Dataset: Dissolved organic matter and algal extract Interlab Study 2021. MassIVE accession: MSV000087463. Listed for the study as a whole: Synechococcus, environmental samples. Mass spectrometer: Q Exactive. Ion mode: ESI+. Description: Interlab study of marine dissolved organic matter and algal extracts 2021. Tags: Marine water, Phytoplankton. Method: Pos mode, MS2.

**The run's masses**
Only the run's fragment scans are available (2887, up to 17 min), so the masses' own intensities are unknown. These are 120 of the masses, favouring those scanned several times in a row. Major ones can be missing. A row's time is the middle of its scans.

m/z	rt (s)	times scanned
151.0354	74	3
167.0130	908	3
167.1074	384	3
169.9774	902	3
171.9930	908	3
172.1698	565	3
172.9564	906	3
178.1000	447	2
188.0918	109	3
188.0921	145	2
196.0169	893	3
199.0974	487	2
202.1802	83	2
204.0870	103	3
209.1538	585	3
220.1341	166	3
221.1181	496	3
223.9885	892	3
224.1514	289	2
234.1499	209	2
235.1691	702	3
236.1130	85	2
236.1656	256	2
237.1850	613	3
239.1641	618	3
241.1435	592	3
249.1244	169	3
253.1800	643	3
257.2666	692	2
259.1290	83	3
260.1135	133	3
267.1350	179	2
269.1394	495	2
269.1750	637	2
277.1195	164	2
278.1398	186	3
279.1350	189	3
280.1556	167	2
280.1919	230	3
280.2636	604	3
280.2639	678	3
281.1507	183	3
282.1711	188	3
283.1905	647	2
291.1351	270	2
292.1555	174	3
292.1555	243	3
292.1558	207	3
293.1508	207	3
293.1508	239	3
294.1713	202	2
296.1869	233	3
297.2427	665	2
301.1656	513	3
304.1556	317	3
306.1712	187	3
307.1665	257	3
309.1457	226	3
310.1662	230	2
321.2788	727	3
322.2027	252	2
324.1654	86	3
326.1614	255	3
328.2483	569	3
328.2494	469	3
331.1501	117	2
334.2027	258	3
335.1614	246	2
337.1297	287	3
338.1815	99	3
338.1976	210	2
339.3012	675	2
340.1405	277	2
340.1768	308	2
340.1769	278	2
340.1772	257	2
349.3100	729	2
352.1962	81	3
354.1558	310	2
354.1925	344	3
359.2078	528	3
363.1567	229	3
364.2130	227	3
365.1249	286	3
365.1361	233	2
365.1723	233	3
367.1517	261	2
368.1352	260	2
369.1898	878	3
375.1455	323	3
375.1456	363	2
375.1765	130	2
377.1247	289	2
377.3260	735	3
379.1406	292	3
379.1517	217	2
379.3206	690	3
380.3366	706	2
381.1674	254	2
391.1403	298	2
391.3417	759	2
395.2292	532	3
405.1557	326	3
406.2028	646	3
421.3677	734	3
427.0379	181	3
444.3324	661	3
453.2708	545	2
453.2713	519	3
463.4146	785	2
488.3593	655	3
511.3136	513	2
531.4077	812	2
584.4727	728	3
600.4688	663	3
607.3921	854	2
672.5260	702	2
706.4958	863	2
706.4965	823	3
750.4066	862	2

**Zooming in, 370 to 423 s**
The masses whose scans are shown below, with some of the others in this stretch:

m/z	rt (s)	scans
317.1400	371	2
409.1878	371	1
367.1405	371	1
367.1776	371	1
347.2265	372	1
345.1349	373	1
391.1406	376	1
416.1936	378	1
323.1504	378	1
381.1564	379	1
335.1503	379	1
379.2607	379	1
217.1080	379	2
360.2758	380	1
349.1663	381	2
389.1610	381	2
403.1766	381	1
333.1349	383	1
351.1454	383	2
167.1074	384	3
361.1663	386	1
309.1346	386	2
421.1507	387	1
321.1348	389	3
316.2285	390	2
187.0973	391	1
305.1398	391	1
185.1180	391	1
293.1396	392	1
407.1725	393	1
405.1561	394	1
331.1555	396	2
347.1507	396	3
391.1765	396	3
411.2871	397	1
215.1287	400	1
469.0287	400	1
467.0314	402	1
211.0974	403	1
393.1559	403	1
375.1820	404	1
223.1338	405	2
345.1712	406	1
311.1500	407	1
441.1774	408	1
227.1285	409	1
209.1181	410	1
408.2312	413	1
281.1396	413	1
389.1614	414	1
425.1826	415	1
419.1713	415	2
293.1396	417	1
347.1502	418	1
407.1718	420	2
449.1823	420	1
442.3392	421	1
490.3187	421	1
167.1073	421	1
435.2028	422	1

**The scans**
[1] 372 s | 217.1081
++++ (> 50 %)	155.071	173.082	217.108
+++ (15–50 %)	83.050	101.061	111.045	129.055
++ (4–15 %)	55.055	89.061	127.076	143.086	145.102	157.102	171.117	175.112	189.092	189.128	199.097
[M+H]+ of C10H16O5; a weak lead is Lactone G (AA-DEG), O=C1CCCCC(=O)OCCOCCO1 or something close to it. Estimated probability 0.60.
Structure candidates for C10H16O5 [M+H]+, most likely first: 0.35 Lactone G (AA-DEG), O=C1CCCCC(=O)OCCOCCO1; 0.65 other
Assigned peaks: 217.108 precursor; 199.097 C10H15O4+ (loss of H2O); 173.082 C8H13O4+ (loss of C2H4O); 155.071 C8H11O3+ (loss of C2H6O2); 129.055 C6H9O3+ (loss of C4H8O2); 127.076 C7H11O2+ (loss of C3H6O3); 111.045 C6H7O2+; 101.061 C5H9O2+; 89.061 C4H9O2+; 83.050 C5H7O+; 55.055 C4H7+

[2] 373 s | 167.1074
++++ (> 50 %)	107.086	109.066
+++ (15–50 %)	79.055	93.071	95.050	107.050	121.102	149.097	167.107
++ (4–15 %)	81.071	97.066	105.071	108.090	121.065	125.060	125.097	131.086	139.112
Composition C10H15O2+; not identified further. Estimated probability 1.00.
Assigned peaks: 167.107 precursor; 149.097 C10H13O+ (loss of H2O); 139.112 C9H15O+ (loss of CO); 131.086 C10H11+ (loss of 2 H2O); 125.097 C8H13O+ (loss of C2H2O); 125.060 C7H9O2+ (loss of C3H6); 121.065 C8H9O+ (loss of C2H6O); 109.066 C7H9O+ (loss of C3H6O); 107.086 C8H11+ (loss of C2H4O2); 107.050 C7H7O+ (loss of C3H8O); 105.071 C8H9+ (loss of C2H6O2); 97.066 C6H9O+ (loss of C4H6O); 95.050 C6H7O+ (loss of C4H8O); 93.071 C7H9+ (loss of C3H6O2); 81.071 C6H9+ (loss of C4H6O2); 79.055 C6H7+ (loss of C4H8O2)

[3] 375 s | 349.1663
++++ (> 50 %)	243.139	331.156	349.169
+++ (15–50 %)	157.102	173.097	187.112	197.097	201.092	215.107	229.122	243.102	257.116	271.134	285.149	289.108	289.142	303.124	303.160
Composition C19H25O6+; not identified further. Estimated probability 1.00.
Assigned peaks: 349.169 precursor; 331.156 C19H23O5+ (loss of H2O); 303.160 C18H23O4+ (loss of CH2O2); 303.124 C17H19O5+ (loss of C2H6O); 289.142 C17H21O4+ (loss of C2H4O2); 289.108 C16H17O5+ (loss of C3H8O); 285.149 C18H21O3+ (loss of CH2O2 + H2O); 271.134 C17H19O3+ (loss of C2H6O3); 257.116 C16H17O3+ (loss of C3H8O3); 243.139 C16H19O2+; 243.102 C15H15O3+; 229.122 C15H17O2+; 215.107 C14H15O2+; 201.092 C13H13O2+; 197.097 C14H13O+; 187.112 C13H15O+; 173.097 C12H13O+; 157.102 C12H13+

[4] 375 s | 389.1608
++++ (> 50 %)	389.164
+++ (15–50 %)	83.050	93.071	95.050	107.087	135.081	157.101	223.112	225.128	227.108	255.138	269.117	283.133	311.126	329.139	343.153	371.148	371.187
Composition C21H25O7+; not identified further. Estimated probability 1.00.
Assigned peaks: 389.164 precursor; 371.148 C21H23O6+ (loss of H2O); 343.153 C20H23O5+ (loss of CH2O2); 329.139 C19H21O5+ (loss of C2H4O2); 311.126 C19H19O4+ (loss of C2H6O3); 283.133 C18H19O3+; 269.117 C17H17O3+; 255.138 C17H19O2+; 227.108 C15H15O2+; 225.128 C16H17O+; 223.112 C16H15O+; 157.101 C12H13+; 135.081 C9H11O+; 107.087 C8H11+; 95.050 C6H7O+; 93.071 C7H9+; 83.050 C5H7O+

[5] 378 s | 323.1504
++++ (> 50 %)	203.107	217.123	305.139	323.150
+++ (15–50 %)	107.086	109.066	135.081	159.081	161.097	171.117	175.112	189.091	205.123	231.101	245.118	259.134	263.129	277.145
Likely formula C17H22O6 ([M+H]+, ion C17H23O6+). Estimated probability 0.84.
Assigned peaks: 323.150 precursor; 305.139 C17H21O5+ (loss of H2O); 277.145 C16H21O4+ (loss of CH2O2); 263.129 C15H19O4+ (loss of C2H4O2); 259.134 C16H19O3+ (loss of CH2O2 + H2O); 245.118 C15H17O3+ (loss of C2H6O3); 231.101 C14H15O3+ (loss of C3H8O3); 217.123 C14H17O2+; 205.123 C13H17O2+; 203.107 C13H15O2+; 189.091 C12H13O2+; 175.112 C12H15O+; 171.117 C13H15+; 161.097 C11H13O+; 159.081 C11H11O+; 135.081 C9H11O+; 109.066 C7H9O+; 107.086 C8H11+

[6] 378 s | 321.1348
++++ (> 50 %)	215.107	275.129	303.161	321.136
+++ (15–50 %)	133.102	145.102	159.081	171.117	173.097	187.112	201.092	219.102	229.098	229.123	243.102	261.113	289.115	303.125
Likely formula C17H20O6 ([M+H]+, ion C17H21O6+). Estimated probability 0.76.
Assigned peaks: 321.136 precursor; 303.125 C17H19O5+ (loss of H2O); 275.129 C16H19O4+ (loss of CH2O2); 261.113 C15H17O4+ (loss of C2H4O2); 243.102 C15H15O3+ (loss of C2H6O3); 229.123 C15H17O2+ (loss of C2H4O4); 219.102 C13H15O3+; 215.107 C14H15O2+; 201.092 C13H13O2+; 187.112 C13H15O+; 173.097 C12H13O+; 171.117 C13H15+; 159.081 C11H11O+; 145.102 C11H13+

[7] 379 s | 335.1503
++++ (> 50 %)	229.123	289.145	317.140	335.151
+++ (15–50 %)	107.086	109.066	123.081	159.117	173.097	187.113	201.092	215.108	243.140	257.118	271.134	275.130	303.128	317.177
Composition C18H23O6+; not identified further. Estimated probability 1.00.
Assigned peaks: 335.151 precursor; 317.140 C18H21O5+ (loss of H2O); 289.145 C17H21O4+ (loss of CH2O2); 275.130 C16H19O4+ (loss of C2H4O2); 271.134 C17H19O3+ (loss of CH2O2 + H2O); 257.118 C16H17O3+ (loss of C2H6O3); 243.140 C16H19O2+ (loss of C2H4O4); 229.123 C15H17O2+; 215.108 C14H15O2+; 201.092 C13H13O2+; 187.113 C13H15O+; 173.097 C12H13O+; 159.117 C12H15+; 109.066 C7H9O+; 107.086 C8H11+

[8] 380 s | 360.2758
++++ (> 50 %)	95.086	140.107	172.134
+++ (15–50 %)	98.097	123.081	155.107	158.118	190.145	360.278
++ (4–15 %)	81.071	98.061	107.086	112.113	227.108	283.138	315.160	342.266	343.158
Likely formula C19H37NO5 ([M+H]+, ion C19H38NO5+). Estimated probability 0.97.
Assigned peaks: 360.278 precursor; 342.266 C19H36NO4+ (loss of H2O); 190.145 C9H20NO3+; 172.134 C9H18NO2+; 158.118 C8H16NO2+; 155.107 C9H15O2+; 140.107 C8H14NO+; 112.113 C7H14N+; 107.086 C8H11+; 98.097 C6H12N+; 98.061 C5H8NO+; 95.086 C7H11+; 81.071 C6H9+

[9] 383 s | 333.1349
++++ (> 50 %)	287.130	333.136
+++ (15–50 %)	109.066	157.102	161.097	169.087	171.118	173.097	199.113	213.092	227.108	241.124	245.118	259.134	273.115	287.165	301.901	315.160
Composition C18H21O6+; not identified further. Estimated probability 0.97.
Assigned peaks: 333.136 precursor; 287.130 C17H19O4+ (loss of CH2O2); 273.115 C16H17O4+ (loss of C2H4O2); 259.134 C16H19O3+ (loss of C2H2O3); 245.118 C15H17O3+ (loss of C3H4O3); 241.124 C16H17O2+ (loss of C2H4O4); 227.108 C15H15O2+; 213.092 C14H13O2+; 199.113 C14H15O+; 173.097 C12H13O+; 171.118 C13H15+; 169.087 C9H13O3+; 161.097 C11H13O+; 157.102 C12H13+; 109.066 C7H9O+

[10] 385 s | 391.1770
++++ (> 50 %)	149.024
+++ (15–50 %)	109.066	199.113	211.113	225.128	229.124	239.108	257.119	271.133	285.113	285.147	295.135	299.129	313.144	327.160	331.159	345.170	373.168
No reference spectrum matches. Formula candidates: C21H27O7+ 0.81; C22H23N4O3+ 0.10. If right, neutral C21H26O7, [M+H]+. If C21H27O7+: assigned ions: 373.168 C21H25O6+, 345.170 C20H25O5+, 331.159 C19H23O5+, 327.160 C20H23O4+, 313.144 C19H21O4+, 299.129 C18H19O4+, 295.135 C19H19O3+, 285.147 C18H21O3+, 285.113 C17H17O4+, 271.133 C17H19O3+, 257.119 C16H17O3+, 239.108 C16H15O2+, 229.124 C15H17O2+, 225.128 C16H17O+, 211.113 C15H15O+, 199.113 C14H15O+, 149.024 C8H5O3+, 109.066 C7H9O+. Mass differences fit H2O to 373.168, C2H4O2 to 331.159, CH2O2 + H2O to 327.160, C6H12O6 to 211.113.

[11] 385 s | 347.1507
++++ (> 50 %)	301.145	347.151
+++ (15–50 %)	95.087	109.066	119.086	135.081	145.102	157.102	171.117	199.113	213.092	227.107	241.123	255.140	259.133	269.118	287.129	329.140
Likely formula C19H22O6 ([M+H]+, ion C19H23O6+). Estimated probability 0.87.
Assigned peaks: 347.151 precursor; 329.140 C19H21O5+ (loss of H2O); 301.145 C18H21O4+ (loss of CH2O2); 287.129 C17H19O4+ (loss of C2H4O2); 269.118 C17H17O3+ (loss of C2H6O3); 259.133 C16H19O3+ (loss of C3H4O3); 255.140 C17H19O2+ (loss of C2H4O4); 241.123 C16H17O2+; 227.107 C15H15O2+; 213.092 C14H13O2+; 199.113 C14H15O+; 171.117 C13H15+; 157.102 C12H13+; 145.102 C11H13+; 135.081 C9H11O+; 119.086 C9H11+; 109.066 C7H9O+; 95.087 C7H11+

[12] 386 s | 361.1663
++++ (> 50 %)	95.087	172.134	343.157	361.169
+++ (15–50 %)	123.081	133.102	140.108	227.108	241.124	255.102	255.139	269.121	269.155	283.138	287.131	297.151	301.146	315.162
Likely formula C20H24O6 ([M+H]+, ion C20H25O6+). Estimated probability 0.86.
Assigned peaks: 361.169 precursor; 343.157 C20H23O5+ (loss of H2O); 315.162 C19H23O4+ (loss of CH2O2); 301.146 C18H21O4+ (loss of C2H4O2); 297.151 C19H21O3+ (loss of CH2O2 + H2O); 287.131 C17H19O4+ (loss of C3H6O2); 269.155 C18H21O2+ (loss of C2H4O4); 269.121 C17H17O3+ (loss of C3H8O3); 255.139 C17H19O2+; 255.102 C16H15O3+; 241.124 C16H17O2+; 227.108 C15H15O2+; 95.087 C7H11+

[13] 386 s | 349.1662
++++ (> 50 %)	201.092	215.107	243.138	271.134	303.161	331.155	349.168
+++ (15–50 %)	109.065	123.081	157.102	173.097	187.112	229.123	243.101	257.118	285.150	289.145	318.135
Composition C19H25O6+; not identified further. Estimated probability 1.00.
Assigned peaks: 349.168 precursor; 331.155 C19H23O5+ (loss of H2O); 303.161 C18H23O4+ (loss of CH2O2); 289.145 C17H21O4+ (loss of C2H4O2); 285.150 C18H21O3+ (loss of CH2O2 + H2O); 271.134 C17H19O3+ (loss of C2H6O3); 257.118 C16H17O3+ (loss of C3H8O3); 243.138 C16H19O2+; 243.101 C15H15O3+; 229.123 C15H17O2+; 215.107 C14H15O2+; 201.092 C13H13O2+; 187.112 C13H15O+; 173.097 C12H13O+; 157.102 C12H13+; 109.065 C7H9O+

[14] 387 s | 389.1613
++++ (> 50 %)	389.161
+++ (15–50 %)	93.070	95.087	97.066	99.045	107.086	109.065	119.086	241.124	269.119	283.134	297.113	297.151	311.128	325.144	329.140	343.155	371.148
Composition C21H25O7+; not identified further. Estimated probability 0.92.
Assigned peaks: 389.161 precursor; 371.148 C21H23O6+ (loss of H2O); 343.155 C20H23O5+ (loss of CH2O2); 329.140 C19H21O5+ (loss of C2H4O2); 325.144 C20H21O4+ (loss of CH2O2 + H2O); 311.128 C19H19O4+ (loss of C2H6O3); 297.151 C19H21O3+ (loss of C2H4O4); 297.113 C18H17O4+ (loss of C3H8O3); 283.134 C18H19O3+; 269.119 C17H17O3+; 241.124 C16H17O2+; 119.086 C9H11+; 109.065 C7H9O+; 107.086 C8H11+; 99.045 C5H7O2+; 97.066 C6H9O+; 95.087 C7H11+; 93.070 C7H9+

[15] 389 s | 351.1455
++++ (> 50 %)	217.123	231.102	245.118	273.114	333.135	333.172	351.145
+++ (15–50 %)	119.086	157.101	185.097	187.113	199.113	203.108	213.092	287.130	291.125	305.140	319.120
Likely formula C18H22O7 ([M+H]+, ion C18H23O7+). Estimated probability 0.83.
Assigned peaks: 351.145 precursor; 333.135 C18H21O6+ (loss of H2O); 319.120 C17H19O6+ (loss of CH4O); 305.140 C17H21O5+ (loss of CH2O2); 291.125 C16H19O5+ (loss of C2H4O2); 287.130 C17H19O4+ (loss of CH2O2 + H2O); 273.114 C16H17O4+ (loss of C2H6O3); 245.118 C15H17O3+; 231.102 C14H15O3+; 217.123 C14H17O2+; 213.092 C14H13O2+; 203.108 C13H15O2+; 199.113 C14H15O+; 187.113 C13H15O+; 185.097 C13H13O+; 157.101 C12H13+; 119.086 C9H11+

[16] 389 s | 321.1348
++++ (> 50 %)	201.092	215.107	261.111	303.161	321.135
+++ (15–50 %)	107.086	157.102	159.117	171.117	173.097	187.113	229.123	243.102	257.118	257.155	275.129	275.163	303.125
Likely formula C17H20O6 ([M+H]+, ion C17H21O6+). Estimated probability 0.77.
Assigned peaks: 321.135 precursor; 303.125 C17H19O5+ (loss of H2O); 275.129 C16H19O4+ (loss of CH2O2); 261.111 C15H17O4+ (loss of C2H4O2); 257.118 C16H17O3+ (loss of CH2O2 + H2O); 243.102 C15H15O3+ (loss of C2H6O3); 229.123 C15H17O2+ (loss of C2H4O4); 215.107 C14H15O2+; 201.092 C13H13O2+; 187.113 C13H15O+; 173.097 C12H13O+; 171.117 C13H15+; 159.117 C12H15+; 157.102 C12H13+; 107.086 C8H11+

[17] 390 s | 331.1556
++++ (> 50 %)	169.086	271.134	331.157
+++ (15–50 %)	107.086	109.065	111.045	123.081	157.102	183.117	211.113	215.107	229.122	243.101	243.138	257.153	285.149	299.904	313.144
Likely formula C19H22O5 ([M+H]+, ion C19H23O5+). Estimated probability 0.83.
Assigned peaks: 331.157 precursor; 313.144 C19H21O4+ (loss of H2O); 285.149 C18H21O3+ (loss of CH2O2); 271.134 C17H19O3+ (loss of C2H4O2); 257.153 C17H21O2+ (loss of C2H2O3); 243.138 C16H19O2+ (loss of C3H4O3); 243.101 C15H15O3+ (loss of C4H8O2); 229.122 C15H17O2+; 215.107 C14H15O2+; 211.113 C15H15O+; 183.117 C14H15+; 169.086 C9H13O3+; 157.102 C12H13+; 111.045 C6H7O2+; 109.065 C7H9O+; 107.086 C8H11+

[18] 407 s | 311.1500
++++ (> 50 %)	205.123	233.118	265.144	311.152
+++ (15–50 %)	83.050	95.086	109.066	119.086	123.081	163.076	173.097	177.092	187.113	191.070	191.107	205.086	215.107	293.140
Likely formula C16H22O6 ([M+H]+, ion C16H23O6+). Estimated probability 0.95.
Assigned peaks: 311.152 precursor; 293.140 C16H21O5+ (loss of H2O); 265.144 C15H21O4+ (loss of CH2O2); 233.118 C14H17O3+ (loss of C2H6O3); 215.107 C14H15O2+; 205.123 C13H17O2+; 205.086 C12H13O3+; 191.107 C12H15O2+; 191.070 C11H11O3+; 187.113 C13H15O+; 177.092 C11H13O2+; 173.097 C12H13O+; 163.076 C10H11O2+; 119.086 C9H11+; 109.066 C7H9O+; 95.086 C7H11+; 83.050 C5H7O+

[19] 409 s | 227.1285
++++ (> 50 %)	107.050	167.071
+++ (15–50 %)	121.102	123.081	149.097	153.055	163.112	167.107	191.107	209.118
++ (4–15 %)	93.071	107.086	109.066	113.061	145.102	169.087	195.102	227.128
Composition C12H19O4+; not identified further. Estimated probability 1.00.
Assigned peaks: 227.128 precursor; 209.118 C12H17O3+ (loss of H2O); 195.102 C11H15O3+ (loss of CH4O); 191.107 C12H15O2+ (loss of 2 H2O); 169.087 C9H13O3+ (loss of C3H6O); 167.107 C10H15O2+ (loss of C2H4O2); 167.071 C9H11O3+ (loss of C3H8O); 163.112 C11H15O+ (loss of CH2O2 + H2O); 153.055 C8H9O3+ (loss of C4H10O); 149.097 C10H13O+ (loss of C2H6O3); 145.102 C11H13+; 113.061 C6H9O2+; 109.066 C7H9O+; 107.086 C8H11+; 107.050 C7H7O+; 93.071 C7H9+

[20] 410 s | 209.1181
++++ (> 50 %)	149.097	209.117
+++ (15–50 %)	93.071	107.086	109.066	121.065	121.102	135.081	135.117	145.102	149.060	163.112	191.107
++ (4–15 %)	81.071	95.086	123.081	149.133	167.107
Composition C12H17O3+; not identified further. Estimated probability 1.00.
Assigned peaks: 209.117 precursor; 191.107 C12H15O2+ (loss of H2O); 167.107 C10H15O2+ (loss of C2H2O); 163.112 C11H15O+ (loss of CH2O2); 149.097 C10H13O+ (loss of C2H4O2); 149.060 C9H9O2+ (loss of C3H8O); 145.102 C11H13+ (loss of CH2O2 + H2O); 135.117 C10H15+ (loss of C2H2O3); 135.081 C9H11O+ (loss of C3H6O2); 121.065 C8H9O+ (loss of C4H8O2); 109.066 C7H9O+; 107.086 C8H11+; 95.086 C7H11+; 93.071 C7H9+; 81.071 C6H9+

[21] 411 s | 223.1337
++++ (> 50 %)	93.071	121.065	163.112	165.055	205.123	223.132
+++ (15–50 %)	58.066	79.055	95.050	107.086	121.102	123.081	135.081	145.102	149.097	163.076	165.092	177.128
Composition C13H19O3+; not identified further. Estimated probability 1.00.
Assigned peaks: 223.132 precursor; 205.123 C13H17O2+ (loss of H2O); 177.128 C12H17O+ (loss of CH2O2); 165.092 C10H13O2+ (loss of C3H6O); 165.055 C9H9O3+ (loss of C4H10); 163.112 C11H15O+ (loss of C2H4O2); 163.076 C10H11O2+ (loss of C3H8O); 149.097 C10H13O+ (loss of C3H6O2); 145.102 C11H13+ (loss of C2H6O3); 135.081 C9H11O+ (loss of C4H8O2); 121.065 C8H9O+; 107.086 C8H11+; 95.050 C6H7O+; 93.071 C7H9+; 79.055 C6H7+

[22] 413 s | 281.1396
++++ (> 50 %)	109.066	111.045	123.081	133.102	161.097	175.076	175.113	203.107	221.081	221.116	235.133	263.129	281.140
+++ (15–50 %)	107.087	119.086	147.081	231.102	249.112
Composition C15H21O5+; not identified further. Estimated probability 1.00.
Assigned peaks: 281.140 precursor; 263.129 C15H19O4+ (loss of H2O); 249.112 C14H17O4+ (loss of CH4O); 235.133 C14H19O3+ (loss of CH2O2); 231.102 C14H15O3+; 221.116 C13H17O3+ (loss of C2H4O2); 221.081 C12H13O4+ (loss of C3H8O); 203.107 C13H15O2+ (loss of C2H6O3); 175.113 C12H15O+; 175.076 C11H11O2+; 161.097 C11H13O+; 147.081 C10H11O+; 119.086 C9H11+; 111.045 C6H7O2+; 109.066 C7H9O+; 107.087 C8H11+

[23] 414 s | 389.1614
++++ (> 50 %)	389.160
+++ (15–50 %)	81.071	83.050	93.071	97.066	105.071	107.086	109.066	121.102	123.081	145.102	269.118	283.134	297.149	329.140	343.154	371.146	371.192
Composition C21H25O7+; not identified further. Estimated probability 0.95.
Structure candidates for C21H24O7 [M+H]+, most likely first: 0.08 COC(=O)C1(C)CCCC2C1CC1OC(=O)C23CC(c2ccoc2)OC(=O)C13; 0.04 8-epidiosbulbin E acetate, CC(=O)OC1CC2C(=O)OC(c3ccoc3)CC2(C)C2CC3CC(C(=O)O3)C12; 0.88 other
Assigned peaks: 389.160 precursor; 371.146 C21H23O6+ (loss of H2O); 343.154 C20H23O5+ (loss of CH2O2); 329.140 C19H21O5+ (loss of C2H4O2); 297.149 C19H21O3+ (loss of C2H4O4); 283.134 C18H19O3+; 269.118 C17H17O3+; 145.102 C11H13+; 109.066 C7H9O+; 107.086 C8H11+; 105.071 C8H9+; 97.066 C6H9O+; 93.071 C7H9+; 83.050 C5H7O+; 81.071 C6H9+

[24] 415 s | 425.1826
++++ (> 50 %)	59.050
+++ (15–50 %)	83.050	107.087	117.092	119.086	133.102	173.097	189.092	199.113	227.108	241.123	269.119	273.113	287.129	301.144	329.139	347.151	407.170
Likely formula C21H28O9 ([M+H]+, ion C21H29O9+). Estimated probability 0.94.
Assigned peaks: 407.170 C21H27O8+ (loss of H2O); 347.151 C19H23O6+ (loss of C2H6O3); 329.139 C19H21O5+; 301.144 C18H21O4+; 287.129 C17H19O4+; 273.113 C16H17O4+; 241.123 C16H17O2+; 227.108 C15H15O2+; 199.113 C14H15O+; 189.092 C12H13O2+; 173.097 C12H13O+; 119.086 C9H11+; 117.092 C6H13O2+; 107.087 C8H11+; 83.050 C5H7O+; 59.050 C3H7O+

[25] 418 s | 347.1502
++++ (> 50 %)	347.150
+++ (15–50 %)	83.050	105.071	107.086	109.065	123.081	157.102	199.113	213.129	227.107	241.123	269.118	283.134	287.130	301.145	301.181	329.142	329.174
Composition C19H23O6+; not identified further. May be an in-source fragment. Estimated probability 1.00.
Assigned peaks: 347.150 precursor; 329.142 C19H21O5+ (loss of H2O); 301.145 C18H21O4+ (loss of CH2O2); 287.130 C17H19O4+ (loss of C2H4O2); 283.134 C18H19O3+ (loss of CH2O2 + H2O); 269.118 C17H17O3+ (loss of C2H6O3); 241.123 C16H17O2+; 227.107 C15H15O2+; 213.129 C15H17O+; 199.113 C14H15O+; 157.102 C12H13+; 109.065 C7H9O+; 107.086 C8H11+; 105.071 C8H9+; 83.050 C5H7O+

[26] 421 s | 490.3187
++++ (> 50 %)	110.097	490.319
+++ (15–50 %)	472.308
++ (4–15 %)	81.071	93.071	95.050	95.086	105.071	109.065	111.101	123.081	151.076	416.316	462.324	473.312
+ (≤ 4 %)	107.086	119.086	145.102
Composition C28H44NO6+; not identified further. Estimated probability 0.98.
Assigned peaks: 490.319 precursor; 472.308 C28H42NO5+ (loss of H2O); 462.324 C27H44NO5+ (loss of CO); 416.316 C26H42NO3+ (loss of C2H2O3); 151.076 C9H11O2+; 110.097 C7H12N+; 109.065 C7H9O+; 105.071 C8H9+; 95.086 C7H11+; 95.050 C6H7O+; 93.071 C7H9+; 81.071 C6H9+

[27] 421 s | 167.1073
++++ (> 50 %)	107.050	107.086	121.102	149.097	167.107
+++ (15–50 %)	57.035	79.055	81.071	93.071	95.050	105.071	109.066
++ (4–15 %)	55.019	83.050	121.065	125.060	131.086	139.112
Likely formula C10H14O2 ([M+H]+, ion C10H15O2+). Estimated probability 0.77.
Assigned peaks: 167.107 precursor; 149.097 C10H13O+ (loss of H2O); 139.112 C9H15O+ (loss of CO); 131.086 C10H11+ (loss of 2 H2O); 125.060 C7H9O2+ (loss of C3H6); 121.065 C8H9O+ (loss of C2H6O); 109.066 C7H9O+ (loss of C3H6O); 107.086 C8H11+ (loss of C2H4O2); 107.050 C7H7O+ (loss of C3H8O); 105.071 C8H9+ (loss of C2H6O2); 95.050 C6H7O+ (loss of C4H8O); 93.071 C7H9+ (loss of C3H6O2); 83.050 C5H7O+ (loss of C5H8O); 81.071 C6H9+ (loss of C4H6O2); 79.055 C6H7+ (loss of C4H8O2); 57.035 C3H5O+; 55.019 C3H3O+

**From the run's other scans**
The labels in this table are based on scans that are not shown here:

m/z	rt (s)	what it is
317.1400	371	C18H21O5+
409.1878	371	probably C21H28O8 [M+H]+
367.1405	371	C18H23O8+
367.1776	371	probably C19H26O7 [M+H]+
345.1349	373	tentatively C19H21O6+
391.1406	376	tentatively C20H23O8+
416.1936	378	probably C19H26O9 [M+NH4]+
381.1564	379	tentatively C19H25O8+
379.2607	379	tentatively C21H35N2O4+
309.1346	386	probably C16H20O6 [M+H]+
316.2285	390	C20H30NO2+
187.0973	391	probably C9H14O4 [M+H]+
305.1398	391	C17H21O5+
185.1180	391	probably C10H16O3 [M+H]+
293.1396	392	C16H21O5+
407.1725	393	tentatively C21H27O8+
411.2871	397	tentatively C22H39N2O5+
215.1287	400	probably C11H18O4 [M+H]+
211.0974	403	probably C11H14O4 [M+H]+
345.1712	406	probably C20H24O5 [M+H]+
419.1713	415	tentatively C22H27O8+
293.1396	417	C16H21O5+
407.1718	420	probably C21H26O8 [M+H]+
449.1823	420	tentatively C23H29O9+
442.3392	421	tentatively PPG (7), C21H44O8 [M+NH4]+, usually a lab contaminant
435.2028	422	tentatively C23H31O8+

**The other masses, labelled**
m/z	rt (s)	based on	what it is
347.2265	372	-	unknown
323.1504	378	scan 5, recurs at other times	probably C17H22O6 [M+H]+ (perhaps background, or a peak's tail)
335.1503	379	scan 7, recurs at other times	C18H23O6+ (perhaps background, or a peak's tail)
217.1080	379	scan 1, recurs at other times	tentatively Lactone G (AA-DEG) or an isomer, C10H16O5 [M+H]+, usually a lab contaminant (perhaps background, or a peak's tail)
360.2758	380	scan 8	probably C19H37NO5 [M+H]+
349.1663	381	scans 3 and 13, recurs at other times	C19H25O6+ (perhaps background, or a peak's tail)
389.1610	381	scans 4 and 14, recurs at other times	C21H25O7+ (perhaps background, or a peak's tail)
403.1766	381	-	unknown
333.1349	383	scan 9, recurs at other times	C18H21O6+ (perhaps background, or a peak's tail)
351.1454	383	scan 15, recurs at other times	probably C18H22O7 [M+H]+ (perhaps background, or a peak's tail)
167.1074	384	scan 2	C10H15O2+
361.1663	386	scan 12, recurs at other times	probably C20H24O6 [M+H]+ (perhaps background, or a peak's tail)
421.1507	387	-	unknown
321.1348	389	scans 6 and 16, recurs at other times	probably C17H20O6 [M+H]+ (perhaps background, or a peak's tail)
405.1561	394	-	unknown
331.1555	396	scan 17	probably C19H22O5 [M+H]+
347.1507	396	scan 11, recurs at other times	probably C19H22O6 [M+H]+ (perhaps background, or a peak's tail)
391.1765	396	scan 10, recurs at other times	unknown (perhaps background, or a peak's tail)
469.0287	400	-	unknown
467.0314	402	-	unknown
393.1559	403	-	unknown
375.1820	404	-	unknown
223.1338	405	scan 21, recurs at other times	C13H19O3+ (perhaps background, or a peak's tail)
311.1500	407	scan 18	probably C16H22O6 [M+H]+
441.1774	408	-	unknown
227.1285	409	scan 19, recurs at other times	C12H19O4+ (perhaps background, or a peak's tail)
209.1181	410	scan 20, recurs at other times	C12H17O3+ (perhaps background, or a peak's tail)
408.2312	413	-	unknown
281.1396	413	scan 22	C15H21O5+
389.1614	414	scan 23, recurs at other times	C21H25O7+ (perhaps background, or a peak's tail)
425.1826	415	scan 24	probably C21H28O9 [M+H]+
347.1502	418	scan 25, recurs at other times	C19H23O6+ (perhaps background, or a peak's tail)
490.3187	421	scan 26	C28H44NO6+
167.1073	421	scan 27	probably C10H14O2 [M+H]+